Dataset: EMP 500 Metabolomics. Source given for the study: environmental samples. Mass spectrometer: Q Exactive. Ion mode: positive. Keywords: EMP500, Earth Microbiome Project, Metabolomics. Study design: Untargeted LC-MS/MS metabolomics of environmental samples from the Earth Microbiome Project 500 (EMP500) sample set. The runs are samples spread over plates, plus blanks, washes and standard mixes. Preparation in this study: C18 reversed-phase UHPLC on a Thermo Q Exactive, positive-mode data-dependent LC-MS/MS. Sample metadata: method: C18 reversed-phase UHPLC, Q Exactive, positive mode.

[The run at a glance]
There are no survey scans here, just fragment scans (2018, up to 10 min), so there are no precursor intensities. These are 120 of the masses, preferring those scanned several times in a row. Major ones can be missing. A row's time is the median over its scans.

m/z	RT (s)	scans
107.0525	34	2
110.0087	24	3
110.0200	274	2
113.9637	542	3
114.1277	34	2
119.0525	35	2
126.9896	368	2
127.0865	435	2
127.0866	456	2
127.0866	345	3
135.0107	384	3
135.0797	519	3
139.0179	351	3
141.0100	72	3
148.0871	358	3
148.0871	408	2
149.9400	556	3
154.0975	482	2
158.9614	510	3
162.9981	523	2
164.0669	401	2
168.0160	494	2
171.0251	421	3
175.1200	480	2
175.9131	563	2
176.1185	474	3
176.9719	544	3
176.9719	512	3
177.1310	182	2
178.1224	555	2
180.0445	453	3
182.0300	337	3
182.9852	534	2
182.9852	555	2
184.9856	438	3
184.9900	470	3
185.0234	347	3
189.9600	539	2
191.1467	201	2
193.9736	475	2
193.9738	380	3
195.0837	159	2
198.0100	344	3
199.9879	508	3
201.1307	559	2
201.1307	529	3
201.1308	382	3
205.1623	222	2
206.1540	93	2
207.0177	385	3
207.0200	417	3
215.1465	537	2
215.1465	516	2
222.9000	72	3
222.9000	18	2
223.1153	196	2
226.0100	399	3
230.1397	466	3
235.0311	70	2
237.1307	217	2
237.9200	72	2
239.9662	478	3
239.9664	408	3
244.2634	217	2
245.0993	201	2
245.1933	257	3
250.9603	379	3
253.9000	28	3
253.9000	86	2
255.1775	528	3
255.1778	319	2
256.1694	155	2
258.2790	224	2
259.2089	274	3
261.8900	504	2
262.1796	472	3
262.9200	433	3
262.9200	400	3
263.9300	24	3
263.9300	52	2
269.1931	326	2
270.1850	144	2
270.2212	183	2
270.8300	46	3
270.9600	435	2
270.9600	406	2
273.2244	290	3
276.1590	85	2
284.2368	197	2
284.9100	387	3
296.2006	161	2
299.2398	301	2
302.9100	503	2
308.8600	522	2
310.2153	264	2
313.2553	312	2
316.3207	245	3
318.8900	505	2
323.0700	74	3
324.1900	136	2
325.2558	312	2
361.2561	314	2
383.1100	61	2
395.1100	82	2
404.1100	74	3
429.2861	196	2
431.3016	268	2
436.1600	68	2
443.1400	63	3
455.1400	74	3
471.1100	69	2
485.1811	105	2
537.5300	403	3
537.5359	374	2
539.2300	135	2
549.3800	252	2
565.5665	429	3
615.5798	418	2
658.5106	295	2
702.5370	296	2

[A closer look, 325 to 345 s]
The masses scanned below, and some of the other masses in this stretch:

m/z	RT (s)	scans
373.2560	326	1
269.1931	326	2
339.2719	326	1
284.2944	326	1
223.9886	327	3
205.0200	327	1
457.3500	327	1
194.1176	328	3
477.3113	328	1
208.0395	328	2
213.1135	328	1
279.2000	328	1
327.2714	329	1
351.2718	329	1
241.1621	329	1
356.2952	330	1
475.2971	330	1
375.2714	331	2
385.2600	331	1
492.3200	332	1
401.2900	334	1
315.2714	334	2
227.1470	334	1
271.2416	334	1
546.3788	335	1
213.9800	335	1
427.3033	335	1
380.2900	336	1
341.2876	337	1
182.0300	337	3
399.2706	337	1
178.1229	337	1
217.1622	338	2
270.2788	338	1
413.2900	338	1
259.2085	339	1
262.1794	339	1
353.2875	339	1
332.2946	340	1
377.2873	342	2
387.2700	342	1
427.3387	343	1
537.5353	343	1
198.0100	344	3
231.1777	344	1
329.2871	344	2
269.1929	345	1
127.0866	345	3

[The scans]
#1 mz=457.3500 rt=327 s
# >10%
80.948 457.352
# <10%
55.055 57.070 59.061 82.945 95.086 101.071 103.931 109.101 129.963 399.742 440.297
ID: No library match. No confident formula. Fragments with one fitting formula: 109.101 C8H13+, 101.071 C4H9N2O+, 95.086 C7H11+, 57.070 C4H9+, 55.055 C4H7+.

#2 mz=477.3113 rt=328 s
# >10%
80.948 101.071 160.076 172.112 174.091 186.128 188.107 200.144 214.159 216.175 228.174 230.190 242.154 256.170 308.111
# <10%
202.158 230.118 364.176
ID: Best ion formula, uncertain: C30H41N2O3+. Confidence 0.72.
Peaks:
101.071 C4H9N2O+
160.076 C10H10NO+
172.112 C12H14N+
174.091 C11H12NO+
186.128 C13H16N+
188.107 C12H14NO+
200.144 C14H18N+
202.158 C14H20N+
214.159 C15H20N+
216.175 C15H22N+
228.174 C16H22N+
230.118 C14H16NO2+
230.190 C16H24N+
242.154 C16H20NO+
256.170 C17H22NO+

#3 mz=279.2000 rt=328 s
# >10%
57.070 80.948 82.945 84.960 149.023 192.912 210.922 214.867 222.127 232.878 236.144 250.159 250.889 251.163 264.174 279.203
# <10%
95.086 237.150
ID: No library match. No confident formula. Fragments with one fitting formula: 57.070 C4H9+.

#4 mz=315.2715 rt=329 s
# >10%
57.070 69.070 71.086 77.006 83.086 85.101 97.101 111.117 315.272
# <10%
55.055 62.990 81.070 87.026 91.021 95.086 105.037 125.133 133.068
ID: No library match. Ranked ion formulas (unconfirmed): C19H39OS+ 0.23. Fragments with one fitting formula: 125.133 C9H17+, 111.117 C8H15+, 97.101 C7H13+, 95.086 C7H11+, 85.101 C6H13+, 83.086 C6H11+, 81.070 C6H9+, 71.086 C5H11+, 69.070 C5H9+, 57.070 C4H9+, 55.055 C4H7+.

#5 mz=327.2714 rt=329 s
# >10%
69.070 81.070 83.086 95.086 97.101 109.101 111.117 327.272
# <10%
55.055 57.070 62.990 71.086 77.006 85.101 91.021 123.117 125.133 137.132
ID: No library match. Ranked ion formulas (unconfirmed): C20H39OS+ 0.27. Fragments with one fitting formula: 137.132 C10H17+, 125.133 C9H17+, 123.117 C9H15+, 111.117 C8H15+, 109.101 C8H13+, 97.101 C7H13+, 95.086 C7H11+, 85.101 C6H13+, 83.086 C6H11+, 81.070 C6H9+, 71.086 C5H11+, 69.070 C5H9+, 57.070 C4H9+, 55.055 C4H7+.

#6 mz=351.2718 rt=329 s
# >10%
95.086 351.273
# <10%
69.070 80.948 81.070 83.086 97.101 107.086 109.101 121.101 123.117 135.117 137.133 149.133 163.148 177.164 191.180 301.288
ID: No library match. Ranked ion formulas (unconfirmed): C22H39OS+ 0.34. Fragments with one fitting formula: 163.148 C12H19+, 149.133 C11H17+, 137.133 C10H17+, 135.117 C10H15+, 123.117 C9H15+, 121.101 C9H13+, 109.101 C8H13+, 107.086 C8H11+, 97.101 C7H13+, 95.086 C7H11+, 83.086 C6H11+, 81.070 C6H9+, 69.070 C5H9+.

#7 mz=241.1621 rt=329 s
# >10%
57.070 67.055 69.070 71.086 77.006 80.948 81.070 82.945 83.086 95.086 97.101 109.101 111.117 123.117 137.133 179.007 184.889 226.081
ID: Best ion formula, uncertain: C14H25OS+. Confidence 0.57.
Peaks:
57.070 C4H9+
67.055 C5H7+
69.070 C5H9+
71.086 C5H11+
77.006 C2H5OS+
81.070 C6H9+
83.086 C6H11+
95.086 C7H11+
97.101 C7H13+
109.101 C8H13+
111.117 C8H15+
123.117 C9H15+
137.133 C10H17+

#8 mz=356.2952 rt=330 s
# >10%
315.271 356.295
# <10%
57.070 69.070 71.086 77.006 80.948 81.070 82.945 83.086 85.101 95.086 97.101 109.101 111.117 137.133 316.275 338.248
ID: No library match. No confident formula. Fragments with one fitting formula: 111.117 C8H15+, 109.101 C8H13+, 97.101 C7H13+, 95.086 C7H11+, 85.101 C6H13+, 83.086 C6H11+, 81.070 C6H9+, 71.086 C5H11+, 69.070 C5H9+, 57.070 C4H9+.

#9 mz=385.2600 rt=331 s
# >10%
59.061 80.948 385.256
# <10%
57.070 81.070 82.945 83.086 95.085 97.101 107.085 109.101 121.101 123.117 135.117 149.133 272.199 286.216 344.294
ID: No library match. No confident formula. Fragments with one fitting formula: 149.133 C11H17+, 135.117 C10H15+, 123.117 C9H15+, 121.101 C9H13+, 109.101 C8H13+, 107.085 C8H11+, 97.101 C7H13+, 95.085 C7H11+, 83.086 C6H11+, 81.070 C6H9+, 59.061 C2H7N2+, 57.070 C4H9+.

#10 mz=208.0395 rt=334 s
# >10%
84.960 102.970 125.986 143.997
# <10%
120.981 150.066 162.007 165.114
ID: Likely calcium adduct ion: CaC7H10N3O2+. Confidence 0.80.

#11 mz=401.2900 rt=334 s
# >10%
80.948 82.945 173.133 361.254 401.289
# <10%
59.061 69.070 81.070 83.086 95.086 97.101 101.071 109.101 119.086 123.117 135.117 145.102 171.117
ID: The ion is C22H41O6+. A better scan would help confirm this. Some main peaks are unassigned, so the spectrum may be mixed.

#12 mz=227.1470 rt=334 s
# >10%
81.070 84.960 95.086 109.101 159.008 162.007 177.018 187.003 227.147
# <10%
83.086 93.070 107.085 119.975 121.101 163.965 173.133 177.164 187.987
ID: Best ion formula, uncertain: C13H23OS+. The call may need more than this one scan.

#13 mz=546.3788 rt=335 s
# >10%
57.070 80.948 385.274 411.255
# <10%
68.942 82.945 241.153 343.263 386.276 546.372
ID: Ion C32H52NO6+, likely [M+NH4]+ of C32H48O6; structure open. Confidence 0.89.
Peaks:
57.070 C4H9+
343.263 C23H35O2+
385.274 C25H37O3+

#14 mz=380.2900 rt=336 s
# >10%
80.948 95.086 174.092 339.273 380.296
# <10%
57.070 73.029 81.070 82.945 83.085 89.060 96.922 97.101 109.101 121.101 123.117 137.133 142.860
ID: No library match. No confident formula. Fragments with one fitting formula: 137.133 C10H17+, 123.117 C9H15+, 121.101 C9H13+, 109.101 C8H13+, 97.101 C7H13+, 95.086 C7H11+, 89.060 C4H9O2+, 83.085 C6H11+, 81.070 C6H9+, 73.029 C3H5O2+, 57.070 C4H9+.

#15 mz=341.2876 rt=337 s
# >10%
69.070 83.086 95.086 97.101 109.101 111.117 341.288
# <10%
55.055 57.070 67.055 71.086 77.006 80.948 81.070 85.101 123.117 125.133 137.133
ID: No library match. Ranked ion formulas (unconfirmed): C21H41OS+ 0.15. Fragments with one fitting formula: 137.133 C10H17+, 125.133 C9H17+, 123.117 C9H15+, 111.117 C8H15+, 109.101 C8H13+, 97.101 C7H13+, 95.086 C7H11+, 85.101 C6H13+, 83.086 C6H11+, 81.070 C6H9+, 71.086 C5H11+, 69.070 C5H9+, 67.055 C5H7+, 57.070 C4H9+, 55.055 C4H7+.

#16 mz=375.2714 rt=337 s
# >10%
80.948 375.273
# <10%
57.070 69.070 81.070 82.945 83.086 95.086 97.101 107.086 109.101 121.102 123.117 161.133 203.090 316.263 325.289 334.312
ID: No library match. No confident formula. Fragments with one fitting formula: 161.133 C12H17+, 123.117 C9H15+, 121.102 C9H13+, 109.101 C8H13+, 107.086 C8H11+, 97.101 C7H13+, 95.086 C7H11+, 83.086 C6H11+, 81.070 C6H9+, 69.070 C5H9+.

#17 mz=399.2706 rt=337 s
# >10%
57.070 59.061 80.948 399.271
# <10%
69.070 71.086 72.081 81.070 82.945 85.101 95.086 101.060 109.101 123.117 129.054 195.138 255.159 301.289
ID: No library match. No confident formula. Fragments with one fitting formula: 129.054 C6H9O3+, 123.117 C9H15+, 109.101 C8H13+, 101.060 C5H9O2+, 95.086 C7H11+, 85.101 C6H13+, 81.070 C6H9+, 72.081 C4H10N+, 71.086 C5H11+, 69.070 C5H9+, 59.061 C2H7N2+, 57.070 C4H9+.

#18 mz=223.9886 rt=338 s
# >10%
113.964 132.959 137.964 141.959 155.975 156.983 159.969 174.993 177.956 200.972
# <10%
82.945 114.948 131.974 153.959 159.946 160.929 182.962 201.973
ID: Reads as inorganic or metal-containing ion. Confidence 0.80.

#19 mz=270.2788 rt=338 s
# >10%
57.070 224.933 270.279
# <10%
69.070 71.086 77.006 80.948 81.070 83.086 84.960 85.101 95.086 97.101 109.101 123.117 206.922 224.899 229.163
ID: Best ion formula, uncertain: C17H36NO+. Confidence 0.88.
Peaks:
57.070 C4H9+
69.070 C5H9+
71.086 C5H11+
81.070 C6H9+
83.086 C6H11+
85.101 C6H13+
95.086 C7H11+
97.101 C7H13+
109.101 C8H13+
123.117 C9H15+
270.279 precursor

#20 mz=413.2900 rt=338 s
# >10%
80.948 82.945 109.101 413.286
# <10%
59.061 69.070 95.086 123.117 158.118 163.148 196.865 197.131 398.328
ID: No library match. No confident formula. Fragments with one fitting formula: 163.148 C12H19+, 123.117 C9H15+, 109.101 C8H13+, 95.086 C7H11+, 69.070 C5H9+, 59.061 C2H7N2+.

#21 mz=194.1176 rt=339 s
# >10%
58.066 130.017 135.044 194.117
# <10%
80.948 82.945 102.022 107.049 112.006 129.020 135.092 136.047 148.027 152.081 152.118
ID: The ion is C11H16NO2+. A better scan would help confirm this. Confidence 0.98.
Chance of each structure for C11H16NO2 [M]+:
(4-carboxyphenyl)methyl-trimethylazanium, C[N+](C)(C)Cc1ccc(C(=O)O)cc1 (37%)
none of these (63%)
Peaks:
58.066 C3H8N+
107.049 C7H7O+ loss of C4H9NO
135.044 C8H7O2+ loss of C3H9N
194.117 precursor

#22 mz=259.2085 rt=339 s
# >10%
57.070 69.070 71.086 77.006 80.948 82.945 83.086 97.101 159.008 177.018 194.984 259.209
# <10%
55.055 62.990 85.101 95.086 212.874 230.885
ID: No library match. No confident formula. Fragments with one fitting formula: 97.101 C7H13+, 85.101 C6H13+, 83.086 C6H11+, 71.086 C5H11+, 69.070 C5H9+, 57.070 C4H9+, 55.055 C4H7+.

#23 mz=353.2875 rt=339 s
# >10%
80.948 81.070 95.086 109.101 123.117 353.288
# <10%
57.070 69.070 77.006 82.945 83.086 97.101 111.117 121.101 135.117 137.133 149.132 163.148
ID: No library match. No confident formula. Fragments with one fitting formula: 163.148 C12H19+, 149.132 C11H17+, 137.133 C10H17+, 135.117 C10H15+, 123.117 C9H15+, 121.101 C9H13+, 111.117 C8H15+, 109.101 C8H13+, 97.101 C7H13+, 95.086 C7H11+, 83.086 C6H11+, 81.070 C6H9+, 69.070 C5H9+, 57.070 C4H9+.

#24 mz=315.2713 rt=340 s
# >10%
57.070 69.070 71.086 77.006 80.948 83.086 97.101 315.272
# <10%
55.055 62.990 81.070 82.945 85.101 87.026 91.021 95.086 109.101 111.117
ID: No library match. No confident formula. Fragments with one fitting formula: 111.117 C8H15+, 109.101 C8H13+, 97.101 C7H13+, 95.086 C7H11+, 85.101 C6H13+, 83.086 C6H11+, 81.070 C6H9+, 71.086 C5H11+, 69.070 C5H9+, 57.070 C4H9+, 55.055 C4H7+.

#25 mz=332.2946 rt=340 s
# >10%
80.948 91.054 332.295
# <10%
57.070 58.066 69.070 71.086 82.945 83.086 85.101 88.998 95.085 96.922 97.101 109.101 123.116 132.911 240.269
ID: Best ion formula, uncertain: C22H38NO+. Confidence 0.55.
Peaks:
57.070 C4H9+
58.066 C3H8N+
69.070 C5H9+
71.086 C5H11+
83.086 C6H11+
85.101 C6H13+
91.054 C7H7+
97.101 C7H13+
109.101 C8H13+
240.269 C16H34N+ loss of C6H4O
332.295 precursor

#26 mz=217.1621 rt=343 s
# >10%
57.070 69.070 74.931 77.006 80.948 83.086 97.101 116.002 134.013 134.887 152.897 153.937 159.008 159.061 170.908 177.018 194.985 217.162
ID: The ion is C12H25OS+. A better scan would help confirm this. Some main peaks are unassigned, so the spectrum may be mixed.

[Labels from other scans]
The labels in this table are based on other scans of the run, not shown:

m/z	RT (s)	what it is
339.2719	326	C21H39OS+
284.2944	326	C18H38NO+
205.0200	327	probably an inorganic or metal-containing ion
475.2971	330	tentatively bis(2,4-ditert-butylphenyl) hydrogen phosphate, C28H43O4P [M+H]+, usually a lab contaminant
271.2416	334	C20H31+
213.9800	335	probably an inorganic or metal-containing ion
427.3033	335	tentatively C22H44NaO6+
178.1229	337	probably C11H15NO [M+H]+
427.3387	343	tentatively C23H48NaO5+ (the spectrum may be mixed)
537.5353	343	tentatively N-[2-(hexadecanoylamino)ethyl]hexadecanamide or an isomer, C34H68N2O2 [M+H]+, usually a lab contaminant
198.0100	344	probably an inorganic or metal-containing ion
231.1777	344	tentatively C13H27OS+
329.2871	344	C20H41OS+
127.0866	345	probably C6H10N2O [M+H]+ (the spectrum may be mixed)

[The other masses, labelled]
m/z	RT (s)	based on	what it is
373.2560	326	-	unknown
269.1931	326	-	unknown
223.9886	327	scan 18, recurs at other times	probably an inorganic or metal-containing ion (perhaps background, or a peak's tail)
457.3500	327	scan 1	unknown
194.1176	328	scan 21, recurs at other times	probably C11H16NO2+ (perhaps background, or a peak's tail)
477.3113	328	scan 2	tentatively C30H41N2O3+
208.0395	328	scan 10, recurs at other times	probably a calcium adduct ion (perhaps background, or a peak's tail)
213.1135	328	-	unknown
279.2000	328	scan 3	unknown
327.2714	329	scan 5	unknown
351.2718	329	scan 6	unknown
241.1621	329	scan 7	tentatively C14H25OS+
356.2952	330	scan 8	unknown
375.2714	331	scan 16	unknown
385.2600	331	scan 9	unknown
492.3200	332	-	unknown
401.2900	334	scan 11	probably C22H41O6+ (the spectrum may be mixed)
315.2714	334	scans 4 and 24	unknown
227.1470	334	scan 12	tentatively C13H23OS+
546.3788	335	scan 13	probably C32H48O6 [M+NH4]+
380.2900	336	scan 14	unknown
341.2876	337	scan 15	unknown
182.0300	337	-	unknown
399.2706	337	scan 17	unknown
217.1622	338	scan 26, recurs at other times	probably C12H25OS+ (the spectrum may be mixed) (perhaps background, or a peak's tail)
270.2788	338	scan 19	tentatively C17H36NO+
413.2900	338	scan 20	unknown
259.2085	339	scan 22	unknown
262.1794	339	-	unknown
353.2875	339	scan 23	unknown
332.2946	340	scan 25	tentatively C22H38NO+
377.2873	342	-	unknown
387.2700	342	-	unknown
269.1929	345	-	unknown